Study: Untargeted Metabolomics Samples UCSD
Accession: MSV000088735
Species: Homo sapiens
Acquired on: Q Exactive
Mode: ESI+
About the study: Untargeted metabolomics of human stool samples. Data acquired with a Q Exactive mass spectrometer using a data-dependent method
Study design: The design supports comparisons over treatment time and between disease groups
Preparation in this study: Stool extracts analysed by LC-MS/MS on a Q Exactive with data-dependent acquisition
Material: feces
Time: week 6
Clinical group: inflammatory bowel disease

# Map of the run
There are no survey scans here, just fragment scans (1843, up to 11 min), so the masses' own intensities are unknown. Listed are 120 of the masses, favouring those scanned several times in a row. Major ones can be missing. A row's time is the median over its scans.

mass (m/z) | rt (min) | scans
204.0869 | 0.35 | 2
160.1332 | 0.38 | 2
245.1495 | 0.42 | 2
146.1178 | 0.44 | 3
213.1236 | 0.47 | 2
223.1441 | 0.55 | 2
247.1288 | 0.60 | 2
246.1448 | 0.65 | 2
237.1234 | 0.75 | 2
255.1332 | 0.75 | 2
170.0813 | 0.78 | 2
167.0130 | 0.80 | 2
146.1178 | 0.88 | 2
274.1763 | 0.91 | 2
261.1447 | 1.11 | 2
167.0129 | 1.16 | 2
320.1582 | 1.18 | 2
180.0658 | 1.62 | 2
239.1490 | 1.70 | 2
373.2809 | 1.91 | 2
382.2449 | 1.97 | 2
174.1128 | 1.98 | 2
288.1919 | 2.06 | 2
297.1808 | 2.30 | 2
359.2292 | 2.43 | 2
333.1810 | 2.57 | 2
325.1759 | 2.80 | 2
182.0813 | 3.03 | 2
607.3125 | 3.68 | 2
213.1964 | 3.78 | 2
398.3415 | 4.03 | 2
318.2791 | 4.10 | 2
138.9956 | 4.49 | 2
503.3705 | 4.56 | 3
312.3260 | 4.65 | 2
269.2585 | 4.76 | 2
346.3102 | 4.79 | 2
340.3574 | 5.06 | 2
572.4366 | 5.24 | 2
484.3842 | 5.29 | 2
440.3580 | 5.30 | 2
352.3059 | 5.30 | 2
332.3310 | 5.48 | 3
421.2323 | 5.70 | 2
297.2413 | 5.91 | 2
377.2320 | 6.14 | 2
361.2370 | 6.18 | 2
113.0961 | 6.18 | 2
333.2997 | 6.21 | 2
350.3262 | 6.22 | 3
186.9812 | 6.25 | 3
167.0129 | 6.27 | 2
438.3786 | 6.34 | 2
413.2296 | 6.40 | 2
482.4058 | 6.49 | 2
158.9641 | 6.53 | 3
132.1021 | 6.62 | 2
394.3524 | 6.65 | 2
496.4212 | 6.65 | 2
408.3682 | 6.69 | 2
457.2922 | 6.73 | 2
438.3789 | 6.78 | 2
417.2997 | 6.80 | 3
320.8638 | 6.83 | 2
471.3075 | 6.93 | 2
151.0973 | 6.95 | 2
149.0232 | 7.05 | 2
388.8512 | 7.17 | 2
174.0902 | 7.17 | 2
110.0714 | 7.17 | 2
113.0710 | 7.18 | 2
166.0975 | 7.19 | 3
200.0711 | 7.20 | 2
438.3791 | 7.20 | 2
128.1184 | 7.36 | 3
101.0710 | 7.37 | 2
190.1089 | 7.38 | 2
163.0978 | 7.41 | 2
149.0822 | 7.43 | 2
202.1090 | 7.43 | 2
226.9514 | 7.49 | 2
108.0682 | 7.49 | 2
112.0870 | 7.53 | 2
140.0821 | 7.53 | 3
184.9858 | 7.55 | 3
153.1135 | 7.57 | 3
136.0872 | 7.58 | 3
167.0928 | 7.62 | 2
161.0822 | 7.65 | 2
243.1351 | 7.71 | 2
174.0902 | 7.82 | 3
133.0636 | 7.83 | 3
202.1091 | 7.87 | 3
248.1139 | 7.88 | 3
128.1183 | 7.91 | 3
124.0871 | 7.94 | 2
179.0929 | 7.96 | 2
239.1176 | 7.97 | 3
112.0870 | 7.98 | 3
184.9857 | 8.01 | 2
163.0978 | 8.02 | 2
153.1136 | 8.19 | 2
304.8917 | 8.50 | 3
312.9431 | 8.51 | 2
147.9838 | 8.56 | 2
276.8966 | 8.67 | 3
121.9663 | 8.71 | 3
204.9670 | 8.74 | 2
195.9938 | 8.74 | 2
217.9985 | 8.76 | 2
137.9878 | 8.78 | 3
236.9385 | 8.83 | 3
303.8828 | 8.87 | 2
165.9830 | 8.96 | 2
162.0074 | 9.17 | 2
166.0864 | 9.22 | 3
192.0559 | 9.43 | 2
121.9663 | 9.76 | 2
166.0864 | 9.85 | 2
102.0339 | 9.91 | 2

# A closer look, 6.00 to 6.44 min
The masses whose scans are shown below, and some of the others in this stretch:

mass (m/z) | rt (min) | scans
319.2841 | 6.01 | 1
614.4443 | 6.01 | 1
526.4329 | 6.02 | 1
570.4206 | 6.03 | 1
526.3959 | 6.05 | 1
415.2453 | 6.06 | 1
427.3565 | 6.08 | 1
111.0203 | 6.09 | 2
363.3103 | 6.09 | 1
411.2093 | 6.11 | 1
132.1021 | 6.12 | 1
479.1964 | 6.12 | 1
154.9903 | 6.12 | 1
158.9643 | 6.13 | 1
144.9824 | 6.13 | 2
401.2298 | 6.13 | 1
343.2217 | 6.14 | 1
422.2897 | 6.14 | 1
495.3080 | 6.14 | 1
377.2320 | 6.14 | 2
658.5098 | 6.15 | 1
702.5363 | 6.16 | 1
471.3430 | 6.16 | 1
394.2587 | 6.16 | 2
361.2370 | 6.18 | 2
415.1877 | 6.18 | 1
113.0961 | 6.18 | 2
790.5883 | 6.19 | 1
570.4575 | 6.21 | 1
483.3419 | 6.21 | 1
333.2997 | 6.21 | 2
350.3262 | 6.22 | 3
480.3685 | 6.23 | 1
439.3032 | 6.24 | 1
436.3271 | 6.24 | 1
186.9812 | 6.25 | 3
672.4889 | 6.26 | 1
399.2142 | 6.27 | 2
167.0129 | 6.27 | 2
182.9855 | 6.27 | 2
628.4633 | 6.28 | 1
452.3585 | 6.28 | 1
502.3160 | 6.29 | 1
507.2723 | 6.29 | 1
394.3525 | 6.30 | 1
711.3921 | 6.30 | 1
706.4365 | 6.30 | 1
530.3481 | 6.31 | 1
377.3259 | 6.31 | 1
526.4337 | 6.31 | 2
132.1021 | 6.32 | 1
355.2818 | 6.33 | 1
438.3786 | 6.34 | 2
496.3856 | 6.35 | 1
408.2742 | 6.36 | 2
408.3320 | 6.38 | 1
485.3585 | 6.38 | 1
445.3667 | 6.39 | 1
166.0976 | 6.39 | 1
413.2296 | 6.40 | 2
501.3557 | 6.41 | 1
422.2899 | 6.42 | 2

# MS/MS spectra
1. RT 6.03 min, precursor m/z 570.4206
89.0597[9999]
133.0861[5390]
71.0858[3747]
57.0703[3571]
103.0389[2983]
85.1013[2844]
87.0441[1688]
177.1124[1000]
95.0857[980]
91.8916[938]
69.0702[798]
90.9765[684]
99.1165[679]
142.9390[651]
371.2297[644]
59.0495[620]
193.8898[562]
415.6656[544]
Ion C28H60NO10+, likely [M+NH4]+ of C28H56O10; structure open. (p = 0.95). Class: Carboxylic acids and derivatives.
Annotated peaks:
  177.1124 = C8H17O4+
  133.0861 = C6H13O3+
  103.0389 = C4H7O3+
  99.1165 = C7H15+
  95.0857 = C7H11+
  89.0597 = C4H9O2+
  87.0441 = C4H7O2+
  85.1013 = C6H13+
  71.0858 = C5H11+
  69.0702 = C5H9+
  59.0495 = C3H7O+
  57.0703 = C4H9+

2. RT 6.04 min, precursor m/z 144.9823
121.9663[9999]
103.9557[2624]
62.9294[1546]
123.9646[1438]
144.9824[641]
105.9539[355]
Reads as inorganic or metal-containing ion. (p = 0.80)

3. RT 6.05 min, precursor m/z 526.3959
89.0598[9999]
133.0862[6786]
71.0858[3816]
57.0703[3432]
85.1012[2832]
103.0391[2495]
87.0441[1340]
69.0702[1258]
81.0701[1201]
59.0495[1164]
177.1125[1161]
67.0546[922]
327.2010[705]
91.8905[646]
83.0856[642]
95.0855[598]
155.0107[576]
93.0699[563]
[M+NH4]+ of C26H52O9; a weak lead is CCCCCCCCCCCCOCCOCCOCCOCCOCCOCCOCC(=O)O or something close to it. (p = 0.59). Class: Carboxylic acids and derivatives.
Annotated peaks:
  327.2010 = C14H31O8+ (loss of C12H25NO)
  177.1125 = C8H17O4+
  133.0862 = C6H13O3+
  103.0391 = C4H7O3+
  95.0855 = C7H11+
  93.0699 = C7H9+
  89.0598 = C4H9O2+
  87.0441 = C4H7O2+
  85.1012 = C6H13+
  83.0856 = C6H11+
  81.0701 = C6H9+
  71.0858 = C5H11+
  69.0702 = C5H9+
  67.0546 = C5H7+
  59.0495 = C3H7O+
  57.0703 = C4H9+

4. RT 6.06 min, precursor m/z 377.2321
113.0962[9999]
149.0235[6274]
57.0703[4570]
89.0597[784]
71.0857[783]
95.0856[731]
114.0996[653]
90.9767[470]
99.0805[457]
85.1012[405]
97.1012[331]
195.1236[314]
Ion C22H33O5+, likely [M+H]+ of C22H32O5; structure open. (p = 0.78). Class: Benzene and substituted derivatives.
Annotated peaks:
  149.0235 = C8H5O3+
  113.0962 = C7H13O+
  99.0805 = C6H11O+
  95.0856 = C7H11+
  85.1012 = C6H13+
  71.0857 = C5H11+
  57.0703 = C4H9+

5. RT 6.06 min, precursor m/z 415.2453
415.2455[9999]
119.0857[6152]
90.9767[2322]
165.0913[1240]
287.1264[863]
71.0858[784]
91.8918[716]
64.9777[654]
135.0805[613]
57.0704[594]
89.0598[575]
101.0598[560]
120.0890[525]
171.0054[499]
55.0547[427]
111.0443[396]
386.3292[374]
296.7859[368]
Fragments with one fitting formula: 135.0805 C9H11O+, 119.0857 C9H11+, 111.0443 C6H7O2+, 101.0598 C5H9O2+, 89.0598 C4H9O2+, 71.0858 C5H11+, 57.0704 C4H9+, 55.0547 C4H7+.

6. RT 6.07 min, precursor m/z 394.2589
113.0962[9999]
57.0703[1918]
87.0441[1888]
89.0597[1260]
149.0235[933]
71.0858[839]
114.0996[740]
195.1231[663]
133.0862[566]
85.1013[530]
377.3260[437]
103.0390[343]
Appears at about the same time as scan 4, and the two masses fit one molecule, C22H32O5, as [M+H]+ there and [M+NH4]+ here. That would make the ion C22H36NO5+.
Annotated peaks:
  195.1231 = C8H19O5+ (loss of C14H17N)
  149.0235 = C8H5O3+
  113.0962 = C7H13O+
  87.0441 = C4H7O2+
  85.1013 = C6H13+
  71.0858 = C5H11+
  57.0703 = C4H9+

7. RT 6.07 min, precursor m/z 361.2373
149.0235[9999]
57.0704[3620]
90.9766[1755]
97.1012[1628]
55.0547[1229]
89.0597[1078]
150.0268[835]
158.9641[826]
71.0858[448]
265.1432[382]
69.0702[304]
Ion C22H33O4+, likely [M+H]+ of C22H32O4; structure open. (p = 0.83). Class: Benzene and substituted derivatives.
Annotated peaks:
  149.0235 = C8H5O3+
  97.1012 = C7H13+
  71.0858 = C5H11+
  57.0704 = C4H9+
  55.0547 = C4H7+

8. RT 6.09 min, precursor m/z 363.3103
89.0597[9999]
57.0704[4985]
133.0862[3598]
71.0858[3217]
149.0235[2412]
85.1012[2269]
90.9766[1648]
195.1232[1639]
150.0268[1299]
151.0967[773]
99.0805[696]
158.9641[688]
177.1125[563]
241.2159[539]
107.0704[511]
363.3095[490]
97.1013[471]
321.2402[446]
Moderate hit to 3,6,9,12-Tetraoxatetracosan-1-ol, C(COCCCCCCCCCCCC)OCCOCCOCCO; C20H42O5 as [M+H]+. The formula is firmer than the structure. The spectrum does not place double bonds or branches.
Annotated peaks:
  363.3095 = C20H43O5+ precursor
  195.1232 = C8H19O5+ (loss of C12H24)
  151.0967 = C6H15O4+
  107.0704 = C4H11O3+
  97.1013 = C7H13+
  85.1012 = C6H13+
  71.0858 = C5H11+
  57.0704 = C4H9+

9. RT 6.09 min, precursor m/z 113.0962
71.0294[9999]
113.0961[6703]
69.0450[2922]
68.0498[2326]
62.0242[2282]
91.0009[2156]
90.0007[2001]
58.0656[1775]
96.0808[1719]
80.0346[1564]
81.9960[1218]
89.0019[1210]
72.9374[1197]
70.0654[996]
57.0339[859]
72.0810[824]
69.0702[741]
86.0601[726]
Ion formula probably C7H13O+. This spectrum alone may not be enough to confirm it. Much of the strong signal is not assigned to this ion.

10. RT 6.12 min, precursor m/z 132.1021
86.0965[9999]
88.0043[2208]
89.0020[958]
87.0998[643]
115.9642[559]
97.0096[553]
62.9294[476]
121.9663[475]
Ion C6H14NO2+, likely [M+H]+ of C6H13NO2; structure open. (p = 0.99). Class: Carboxylic acids and derivatives.
Annotated peaks:
  86.0965 = C5H12N+ (loss of CH2O2)
Structure candidates for C6H13NO2 [M+H]+, most likely first:
  Leucine, CC(C)CC(N)C(=O)O: 13%
  Isoleucine, CCC(C)C(N)C(=O)O: 6%
  Norleucine, CCCCC(N)C(=O)O: 4%
  something else: 77%

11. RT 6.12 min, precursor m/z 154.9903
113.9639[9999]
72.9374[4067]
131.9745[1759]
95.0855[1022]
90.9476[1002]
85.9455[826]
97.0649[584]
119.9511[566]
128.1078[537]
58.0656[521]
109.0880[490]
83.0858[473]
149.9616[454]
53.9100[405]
Reads as inorganic or metal-containing ion. (p = 0.80)

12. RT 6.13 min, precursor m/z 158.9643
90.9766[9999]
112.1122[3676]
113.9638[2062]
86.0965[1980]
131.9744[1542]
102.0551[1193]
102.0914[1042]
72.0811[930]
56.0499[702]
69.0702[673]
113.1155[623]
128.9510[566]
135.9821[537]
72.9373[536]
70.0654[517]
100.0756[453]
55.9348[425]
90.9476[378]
Reads as salt cluster ion. (p = 0.80)

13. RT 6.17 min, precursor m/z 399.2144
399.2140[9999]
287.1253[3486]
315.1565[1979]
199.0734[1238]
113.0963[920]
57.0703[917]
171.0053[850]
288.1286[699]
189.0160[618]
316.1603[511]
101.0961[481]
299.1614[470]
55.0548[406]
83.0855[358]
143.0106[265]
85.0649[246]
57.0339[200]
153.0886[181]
Ion C22H32NaO5+, likely [M+Na]+ of C22H32O5; structure open. (p = 0.71). Class: Benzene and substituted derivatives. This ion alone may not settle the call.
Annotated peaks:
  399.2140 = C22H32NaO5+ precursor
  315.1565 = C17H24NaO4+ (loss of C5H8O)
  299.1614 = C17H24NaO3+ (loss of C5H8O2)
  287.1253 = C15H20NaO4+ (loss of C7H12O)
  199.0734 = C11H12NaO2+
  189.0160 = C8H6NaO4+
  153.0886 = C7H14NaO2+
  143.0106 = C7H4NaO2+
  113.0963 = C7H13O+
  101.0961 = C6H13O+
  85.0649 = C5H9O+
  83.0855 = C6H11+
  57.0703 = C4H9+
  57.0339 = C3H5O+
  55.0548 = C4H7+

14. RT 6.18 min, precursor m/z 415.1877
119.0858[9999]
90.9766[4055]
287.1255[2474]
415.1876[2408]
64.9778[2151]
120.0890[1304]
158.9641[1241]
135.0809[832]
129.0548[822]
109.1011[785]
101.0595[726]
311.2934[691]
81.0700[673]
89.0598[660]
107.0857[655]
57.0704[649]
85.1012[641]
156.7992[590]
Comes out with scan 4, and the two masses fit one molecule, C22H32O5, as [M+H]+ there and [M+K]+ here. So this ion is probably C22H32KO5+.
Annotated peaks:
  415.1876 = C22H32KO5+ precursor
  287.1255 = C12H24KO5+ (loss of C10H8)
  135.0809 = C9H11O+
  129.0548 = C6H9O3+
  119.0858 = C9H11+
  109.1011 = C8H13+
  107.0857 = C8H11+
  101.0595 = C5H9O2+
  85.1012 = C6H13+
  81.0700 = C6H9+
  57.0704 = C4H9+

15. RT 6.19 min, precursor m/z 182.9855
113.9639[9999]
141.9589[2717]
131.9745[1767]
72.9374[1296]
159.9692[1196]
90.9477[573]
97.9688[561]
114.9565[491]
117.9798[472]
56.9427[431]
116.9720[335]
Reads as inorganic or metal-containing ion. (p = 0.80)

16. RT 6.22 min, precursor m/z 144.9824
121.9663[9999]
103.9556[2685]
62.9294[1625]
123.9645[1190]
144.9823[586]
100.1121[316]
Reads as inorganic or metal-containing ion. (p = 0.80)

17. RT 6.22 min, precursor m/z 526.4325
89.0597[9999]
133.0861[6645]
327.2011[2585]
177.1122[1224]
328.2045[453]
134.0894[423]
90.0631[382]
Ion C27H60NO8+, likely [M+NH4]+ of C27H56O8; structure open. (p = 0.99). Class: Organooxygen compounds.
Annotated peaks:
  327.2011 = C14H31O8+ (loss of C13H29N)
Structure candidates for C27H56O8 [M+NH4]+, most likely first:
  CCCCCCCCCCCCCOCCOCCOCCOCCOCCOCCOCCO: 19%
  CCCCCCCCCCCC(C)OCCOCCOCCOCCOCCOCCOCCO (in silico): 10%
  something else: 71%

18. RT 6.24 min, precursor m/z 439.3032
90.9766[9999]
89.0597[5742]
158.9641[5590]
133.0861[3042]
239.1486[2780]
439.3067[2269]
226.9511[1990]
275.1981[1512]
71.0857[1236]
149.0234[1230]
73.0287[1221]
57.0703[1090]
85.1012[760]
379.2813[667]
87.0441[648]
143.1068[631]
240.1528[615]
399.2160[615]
Fragments with one fitting formula: 143.1068 C8H15O2+, 133.0861 C6H13O3+, 89.0597 C4H9O2+, 87.0441 C4H7O2+, 85.1012 C6H13+, 73.0287 C3H5O2+, 71.0857 C5H11+, 57.0703 C4H9+. Commonly read as 133.0861 (polyethylene glycol unit), 89.0597 (polyethylene glycol unit), though other structures fit.

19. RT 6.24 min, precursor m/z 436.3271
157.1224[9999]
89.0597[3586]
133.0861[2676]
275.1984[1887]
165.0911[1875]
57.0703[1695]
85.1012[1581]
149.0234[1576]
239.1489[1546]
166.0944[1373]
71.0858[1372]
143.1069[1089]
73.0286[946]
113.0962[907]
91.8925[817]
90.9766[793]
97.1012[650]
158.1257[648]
Ion formula probably C22H46NO7+. (p = 0.60).
Annotated peaks:
  239.1489 = C10H23O6+ (loss of C12H23NO)
  165.0911 = C10H13O2+
  157.1224 = C9H17O2+
  149.0234 = C8H5O3+
  143.1069 = C8H15O2+
  133.0861 = C6H13O3+
  113.0962 = C7H13O+
  97.1012 = C7H13+
  89.0597 = C4H9O2+
  85.1012 = C6H13+
  73.0286 = C3H5O2+
  71.0858 = C5H11+
  57.0703 = C4H9+

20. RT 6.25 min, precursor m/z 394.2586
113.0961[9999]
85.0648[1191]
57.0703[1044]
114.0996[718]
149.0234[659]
Appears at about the same time as scan 4, and together they fit one molecule, C22H32O5, as [M+H]+ there and [M+NH4]+ here. That would make the ion C22H36NO5+.
Annotated peaks:
  149.0234 = C8H5O3+
  113.0961 = C7H13O+
  85.0648 = C5H9O+
  57.0703 = C4H9+

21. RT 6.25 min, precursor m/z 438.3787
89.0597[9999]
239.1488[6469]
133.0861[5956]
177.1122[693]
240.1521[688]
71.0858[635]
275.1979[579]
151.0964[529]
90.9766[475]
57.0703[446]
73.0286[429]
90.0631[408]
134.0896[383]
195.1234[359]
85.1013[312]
Ion C23H52NO6+, likely [M+NH4]+ of C23H48O6; structure open. (p = 0.90). Class: Organooxygen compounds.
Annotated peaks:
  239.1488 = C10H23O6+ (loss of C13H29N)
  151.0964 = C6H15O4+
  73.0286 = C3H5O2+
  71.0858 = C5H11+
  57.0703 = C4H9+
Structure candidates for C23H48O6 [M+NH4]+, most likely first:
  2-[2-[2-[2-(2-tridecoxyethoxy)ethoxy]ethoxy]ethoxy]ethanol, CCCCCCCCCCCCCOCCOCCOCCOCCOCCO: 13%
  CCCCCCCCCCCC(C)OCCOCCOCCOCCOCCO (in silico): 8%
  CCCCCCCC(CCCCC)OCCOCCOCCOCCOCCO: 3%
  something else: 76%

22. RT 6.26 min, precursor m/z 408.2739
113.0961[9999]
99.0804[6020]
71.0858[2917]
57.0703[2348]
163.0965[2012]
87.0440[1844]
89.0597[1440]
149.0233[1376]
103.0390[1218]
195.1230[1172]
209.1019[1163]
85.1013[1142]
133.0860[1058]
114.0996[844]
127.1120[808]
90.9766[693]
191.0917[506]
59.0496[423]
Ion formula probably C23H38NO5+. (p = 0.65).
Annotated peaks:
  195.1230 = C8H19O5+
  191.0917 = C8H15O5+
  163.0965 = C7H15O4+
  149.0233 = C8H5O3+
  127.1120 = C8H15O+
  113.0961 = C7H13O+
  103.0390 = C4H7O3+
  99.0804 = C6H11O+
  87.0440 = C4H7O2+
  85.1013 = C6H13+
  71.0858 = C5H11+
  59.0496 = C3H7O+
  57.0703 = C4H9+

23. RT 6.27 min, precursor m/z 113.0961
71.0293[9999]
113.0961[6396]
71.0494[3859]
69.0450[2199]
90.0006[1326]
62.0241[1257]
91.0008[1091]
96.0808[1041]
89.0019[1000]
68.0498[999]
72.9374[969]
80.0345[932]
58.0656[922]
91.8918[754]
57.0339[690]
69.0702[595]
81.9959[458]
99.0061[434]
Neutral losses: C3H6 to 71.0494. Fragments with one fitting formula: 71.0494 C4H7O+, 69.0702 C5H9+, 69.0450 C3H5N2+, 68.0498 C4H6N+, 58.0656 C3H8N+, 57.0339 C3H5O+.

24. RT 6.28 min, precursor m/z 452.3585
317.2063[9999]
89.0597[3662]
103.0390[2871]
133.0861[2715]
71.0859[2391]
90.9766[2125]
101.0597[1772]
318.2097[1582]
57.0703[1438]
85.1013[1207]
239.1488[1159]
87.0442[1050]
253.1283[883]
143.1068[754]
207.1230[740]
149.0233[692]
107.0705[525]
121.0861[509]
Ion C23H50NO7+, likely [M+NH4]+ of C23H46O7; structure open. (p = 0.75).
Annotated peaks:
  253.1283 = C10H21O7+ (loss of C13H29N)
  239.1488 = C10H23O6+
  207.1230 = C9H19O5+
  143.1068 = C8H15O2+
  133.0861 = C6H13O3+
  121.0861 = C5H13O3+
  107.0705 = C4H11O3+
  103.0390 = C4H7O3+
  101.0597 = C5H9O2+
  89.0597 = C4H9O2+
  87.0442 = C4H7O2+
  85.1013 = C6H13+
  71.0859 = C5H11+
  57.0703 = C4H9+
Structure candidates for C23H46O7 [M+NH4]+, most likely first:
  CCCCCCCCCCCCCOC(=O)COCCOCCOCCOCCO: 34%
  CCCCCCCCCCCCCOCCOCCOCCOCCOCC(=O)O: 7%
  something else: 59%

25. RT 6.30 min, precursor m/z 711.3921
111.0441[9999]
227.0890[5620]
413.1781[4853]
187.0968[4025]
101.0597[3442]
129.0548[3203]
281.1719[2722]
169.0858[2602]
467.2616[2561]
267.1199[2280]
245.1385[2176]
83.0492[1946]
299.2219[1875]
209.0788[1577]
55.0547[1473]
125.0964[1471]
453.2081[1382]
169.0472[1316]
Ion C35H60NaO13+, likely [M+Na]+ of C35H60O13; structure open. (p = 0.91).
Annotated peaks:
  467.2616 = C23H40NaO8+
  453.2081 = C21H34NaO9+
  413.1781 = C18H30NaO9+
  299.2219 = C17H31O4+
  281.1719 = C14H26NaO4+
  267.1199 = C12H20NaO5+
  245.1385 = C12H21O5+
  227.0890 = C9H16NaO5+
  209.0788 = C9H14NaO4+
  187.0968 = C9H15O4+
  169.0858 = C9H13O3+
  169.0472 = C6H10NaO4+
  129.0548 = C6H9O3+
  125.0964 = C8H13O+
  111.0441 = C6H7O2+
  101.0597 = C5H9O2+
  83.0492 = C5H7O+
  55.0547 = C4H7+

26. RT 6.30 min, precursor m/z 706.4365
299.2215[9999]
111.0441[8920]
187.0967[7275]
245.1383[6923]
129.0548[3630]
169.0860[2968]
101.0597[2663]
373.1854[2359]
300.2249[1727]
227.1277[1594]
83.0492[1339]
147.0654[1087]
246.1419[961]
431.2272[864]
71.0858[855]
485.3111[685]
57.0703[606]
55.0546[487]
Comes out with scan 25, and the two masses fit one molecule, C35H60O13, as [M+Na]+ there and [M+NH4]+ here. So this ion is probably C35H64NO13+.
Annotated peaks:
  485.3111 = C26H45O8+
  431.2272 = C21H35O9+
  373.1854 = C18H29O8+
  299.2215 = C17H31O4+
  245.1383 = C12H21O5+
  227.1277 = C12H19O4+
  187.0967 = C9H15O4+
  169.0860 = C9H13O3+
  147.0654 = C6H11O4+
  129.0548 = C6H9O3+
  111.0441 = C6H7O2+
  101.0597 = C5H9O2+
  83.0492 = C5H7O+
  71.0858 = C5H11+
  57.0703 = C4H9+
  55.0546 = C4H7+

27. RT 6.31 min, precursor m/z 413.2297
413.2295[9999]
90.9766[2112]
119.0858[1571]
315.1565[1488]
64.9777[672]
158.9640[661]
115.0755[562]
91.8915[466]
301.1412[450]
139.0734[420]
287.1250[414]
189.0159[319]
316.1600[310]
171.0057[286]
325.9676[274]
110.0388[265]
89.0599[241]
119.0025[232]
Ion formula probably C23H34NaO5+. (p = 0.69).
Annotated peaks:
  413.2295 = C23H34NaO5+ precursor
  315.1565 = C17H24NaO4+ (loss of C6H10O)
  301.1412 = C16H22NaO4+ (loss of C7H12O)
  287.1250 = C15H20NaO4+ (loss of C8H14O)
  189.0159 = C8H6NaO4+
  139.0734 = C6H12NaO2+
  119.0858 = C9H11+
  115.0755 = C6H11O2+

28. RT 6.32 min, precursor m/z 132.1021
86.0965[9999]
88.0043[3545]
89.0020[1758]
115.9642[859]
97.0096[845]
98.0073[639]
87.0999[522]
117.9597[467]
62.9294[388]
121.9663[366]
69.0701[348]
Ion C6H14NO2+, likely [M+H]+ of C6H13NO2; structure open. (p = 0.99). Class: Carboxylic acids and derivatives.
Annotated peaks:
  86.0965 = C5H12N+ (loss of CH2O2)
Structure candidates for C6H13NO2 [M+H]+, most likely first:
  Leucine, CC(C)CC(N)C(=O)O: 13%
  Isoleucine, CCC(C)C(N)C(=O)O: 6%
  Norleucine, CCCCC(N)C(=O)O: 4%
  something else: 77%

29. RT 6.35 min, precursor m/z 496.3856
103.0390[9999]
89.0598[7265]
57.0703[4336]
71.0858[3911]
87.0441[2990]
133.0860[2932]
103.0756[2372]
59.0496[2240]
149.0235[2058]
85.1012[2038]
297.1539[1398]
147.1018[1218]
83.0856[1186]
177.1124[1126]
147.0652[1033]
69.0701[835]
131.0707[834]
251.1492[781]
[M+NH4]+ of C25H50O8; a weak lead is CCCCCCCCCCCCCOCCOCCOCCOCCOCCOCC(=O)O or something close to it. (p = 0.58). Class: Carboxylic acids and derivatives.
Annotated peaks:
  297.1539 = C12H25O8+ (loss of C13H29N)
  251.1492 = C11H23O6+
  177.1124 = C8H17O4+
  149.0235 = C8H5O3+
  147.1018 = C7H15O3+
  147.0652 = C6H11O4+
  133.0860 = C6H13O3+
  131.0707 = C6H11O3+
  103.0756 = C5H11O2+
  103.0390 = C4H7O3+
  89.0598 = C4H9O2+
  87.0441 = C4H7O2+
  85.1012 = C6H13+
  83.0856 = C6H11+
  71.0858 = C5H11+
  69.0701 = C5H9+
  59.0496 = C3H7O+
  57.0703 = C4H9+

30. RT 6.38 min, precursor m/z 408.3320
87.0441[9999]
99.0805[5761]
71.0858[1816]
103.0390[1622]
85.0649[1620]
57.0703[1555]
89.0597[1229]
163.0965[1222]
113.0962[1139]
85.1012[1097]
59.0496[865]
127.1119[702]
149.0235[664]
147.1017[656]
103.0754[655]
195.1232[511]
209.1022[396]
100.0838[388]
Ion C21H46NO6+, likely [M+NH4]+ of C21H42O6; structure open. (p = 0.83).
Annotated peaks:
  195.1232 = C8H19O5+
  163.0965 = C7H15O4+
  147.1017 = C7H15O3+
  127.1119 = C8H15O+
  113.0962 = C7H13O+
  103.0754 = C5H11O2+
  103.0390 = C4H7O3+
  99.0805 = C6H11O+
  87.0441 = C4H7O2+
  85.1012 = C6H13+
  85.0649 = C5H9O+
  71.0858 = C5H11+
  59.0496 = C3H7O+
  57.0703 = C4H9+
Structure candidates for C21H42O6 [M+NH4]+, most likely first:
  4-[2-[2-(2-undecoxyethoxy)ethoxy]ethoxy]butanoic acid, CCCCCCCCCCCOCCOCCOCCOCCCC(=O)O: 41%
  something else: 59%

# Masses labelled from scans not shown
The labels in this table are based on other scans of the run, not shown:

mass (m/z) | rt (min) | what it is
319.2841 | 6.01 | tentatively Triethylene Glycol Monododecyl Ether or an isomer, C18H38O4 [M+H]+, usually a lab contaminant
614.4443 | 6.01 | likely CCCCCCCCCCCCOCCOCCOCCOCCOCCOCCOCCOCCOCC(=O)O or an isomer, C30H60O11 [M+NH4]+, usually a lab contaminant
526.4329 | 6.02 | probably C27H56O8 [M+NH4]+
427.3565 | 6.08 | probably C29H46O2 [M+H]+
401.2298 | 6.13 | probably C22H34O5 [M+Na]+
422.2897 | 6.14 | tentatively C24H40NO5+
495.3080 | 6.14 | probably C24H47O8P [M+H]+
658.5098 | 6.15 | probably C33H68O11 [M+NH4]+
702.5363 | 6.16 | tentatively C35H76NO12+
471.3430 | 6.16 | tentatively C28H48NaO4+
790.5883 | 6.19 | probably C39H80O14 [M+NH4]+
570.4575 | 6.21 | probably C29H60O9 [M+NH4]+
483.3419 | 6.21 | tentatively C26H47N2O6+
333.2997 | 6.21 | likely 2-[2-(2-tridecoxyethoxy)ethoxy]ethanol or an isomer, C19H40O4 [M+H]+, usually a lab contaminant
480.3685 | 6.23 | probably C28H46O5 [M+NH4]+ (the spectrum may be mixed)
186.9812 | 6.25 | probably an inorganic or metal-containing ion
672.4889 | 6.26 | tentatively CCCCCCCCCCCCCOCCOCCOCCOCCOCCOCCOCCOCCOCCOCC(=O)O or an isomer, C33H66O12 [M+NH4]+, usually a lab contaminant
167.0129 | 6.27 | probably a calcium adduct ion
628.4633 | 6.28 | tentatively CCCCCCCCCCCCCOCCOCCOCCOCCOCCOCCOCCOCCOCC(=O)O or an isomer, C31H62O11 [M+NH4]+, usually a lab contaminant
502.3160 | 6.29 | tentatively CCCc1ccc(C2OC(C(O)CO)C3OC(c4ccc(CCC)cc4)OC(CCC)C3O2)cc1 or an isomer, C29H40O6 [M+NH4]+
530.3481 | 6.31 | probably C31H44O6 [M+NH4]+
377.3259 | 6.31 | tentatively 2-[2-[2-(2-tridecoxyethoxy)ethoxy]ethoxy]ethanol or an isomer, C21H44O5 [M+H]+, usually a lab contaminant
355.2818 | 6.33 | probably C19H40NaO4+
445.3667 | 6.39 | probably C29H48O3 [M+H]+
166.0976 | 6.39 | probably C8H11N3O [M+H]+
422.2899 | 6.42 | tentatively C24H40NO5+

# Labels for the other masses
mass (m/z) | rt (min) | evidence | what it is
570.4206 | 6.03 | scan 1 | probably C28H56O10 [M+NH4]+
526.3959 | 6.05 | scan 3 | tentatively CCCCCCCCCCCCOCCOCCOCCOCCOCCOCCOCC(=O)O or an isomer, C26H52O9 [M+NH4]+, usually a lab contaminant
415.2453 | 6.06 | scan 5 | no label
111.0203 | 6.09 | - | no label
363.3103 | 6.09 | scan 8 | tentatively 3,6,9,12-Tetraoxatetracosan-1-ol or an isomer, C20H42O5 [M+H]+, usually a lab contaminant
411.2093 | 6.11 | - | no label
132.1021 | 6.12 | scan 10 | probably C6H13NO2 [M+H]+
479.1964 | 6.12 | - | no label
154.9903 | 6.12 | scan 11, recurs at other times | probably an inorganic or metal-containing ion (perhaps background, or a peak's tail)
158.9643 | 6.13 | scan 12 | probably a salt cluster ion
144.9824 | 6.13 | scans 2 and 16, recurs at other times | probably an inorganic or metal-containing ion (perhaps background, or a peak's tail)
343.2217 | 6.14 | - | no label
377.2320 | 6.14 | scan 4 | probably C22H32O5 [M+H]+
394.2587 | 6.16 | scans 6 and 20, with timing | probably [M+NH4]+ of the molecule that gives 377.2320 (C22H32O5)
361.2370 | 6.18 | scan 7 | probably C22H32O4 [M+H]+
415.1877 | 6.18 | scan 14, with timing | probably [M+K]+ of the molecule that gives 377.2320 (C22H32O5)
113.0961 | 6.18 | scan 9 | tentatively C7H13O+ (the spectrum may be mixed)
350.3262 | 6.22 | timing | probably [M+NH4]+ of the molecule that gives 333.2997 (likely 2-[2-(2-tridecoxyethoxy)ethoxy]ethanol or an isomer), usually a lab contaminant
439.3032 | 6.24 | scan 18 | no label
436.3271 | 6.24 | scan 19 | tentatively C22H46NO7+
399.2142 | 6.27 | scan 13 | probably C22H32O5 [M+Na]+
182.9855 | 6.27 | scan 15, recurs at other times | probably an inorganic or metal-containing ion (perhaps background, or a peak's tail)
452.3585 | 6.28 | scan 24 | probably C23H46O7 [M+NH4]+
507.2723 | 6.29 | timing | probably [M+Na]+ of the molecule that gives 502.3160 (C29H40O6)
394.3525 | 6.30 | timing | probably [M+NH4]+ of the molecule that gives 377.3259 (C21H44O5), usually a lab contaminant
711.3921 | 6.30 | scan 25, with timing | probably [M+Na]+ of the molecule that gives 706.4365 (C35H60O13)
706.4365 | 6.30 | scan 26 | probably C35H60O13 [M+NH4]+
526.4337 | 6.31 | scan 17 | probably C27H56O8 [M+NH4]+, in a PEG-type series, so probably a contaminant
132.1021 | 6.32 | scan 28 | probably C6H13NO2 [M+H]+
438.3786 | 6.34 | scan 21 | probably C23H48O6 [M+NH4]+, in a PEG-type series, so probably a contaminant
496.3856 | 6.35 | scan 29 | tentatively CCCCCCCCCCCCCOCCOCCOCCOCCOCCOCC(=O)O or an isomer, C25H50O8 [M+NH4]+, usually a lab contaminant
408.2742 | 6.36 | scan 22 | tentatively C23H38NO5+
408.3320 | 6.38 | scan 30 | probably C21H42O6 [M+NH4]+
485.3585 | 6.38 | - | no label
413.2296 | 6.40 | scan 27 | tentatively C23H34NaO5+
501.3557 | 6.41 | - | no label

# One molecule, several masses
- At 6.14 min, 3 masses probably come from one molecule, C22H32O5: 377.2320 [M+H]+, 394.2587 [M+NH4]+ and 415.1877 [M+K]+.
- At 6.21 min, 2 masses probably come from one molecule, likely 2-[2-(2-tridecoxyethoxy)ethoxy]ethanol or an isomer (C19H40O4), usually a lab contaminant: 333.2997 [M+H]+ and 350.3262 [M+NH4]+.
- At 6.29 min, 2 masses probably come from one molecule, tentatively CCCc1ccc(C2OC(C(O)CO)C3OC(c4ccc(CCC)cc4)OC(CCC)C3O2)cc1 or an isomer (C29H40O6): 502.3160 [M+NH4]+ and 507.2723 [M+Na]+.
- At 6.30 min, 2 masses probably come from one molecule, C35H60O13: 706.4365 [M+NH4]+ and 711.3921 [M+Na]+.
- At 6.31 min, 2 masses probably come from one molecule, tentatively 2-[2-[2-(2-tridecoxyethoxy)ethoxy]ethoxy]ethanol or an isomer (C21H44O5), usually a lab contaminant: 377.3259 [M+H]+ and 394.3525 [M+NH4]+.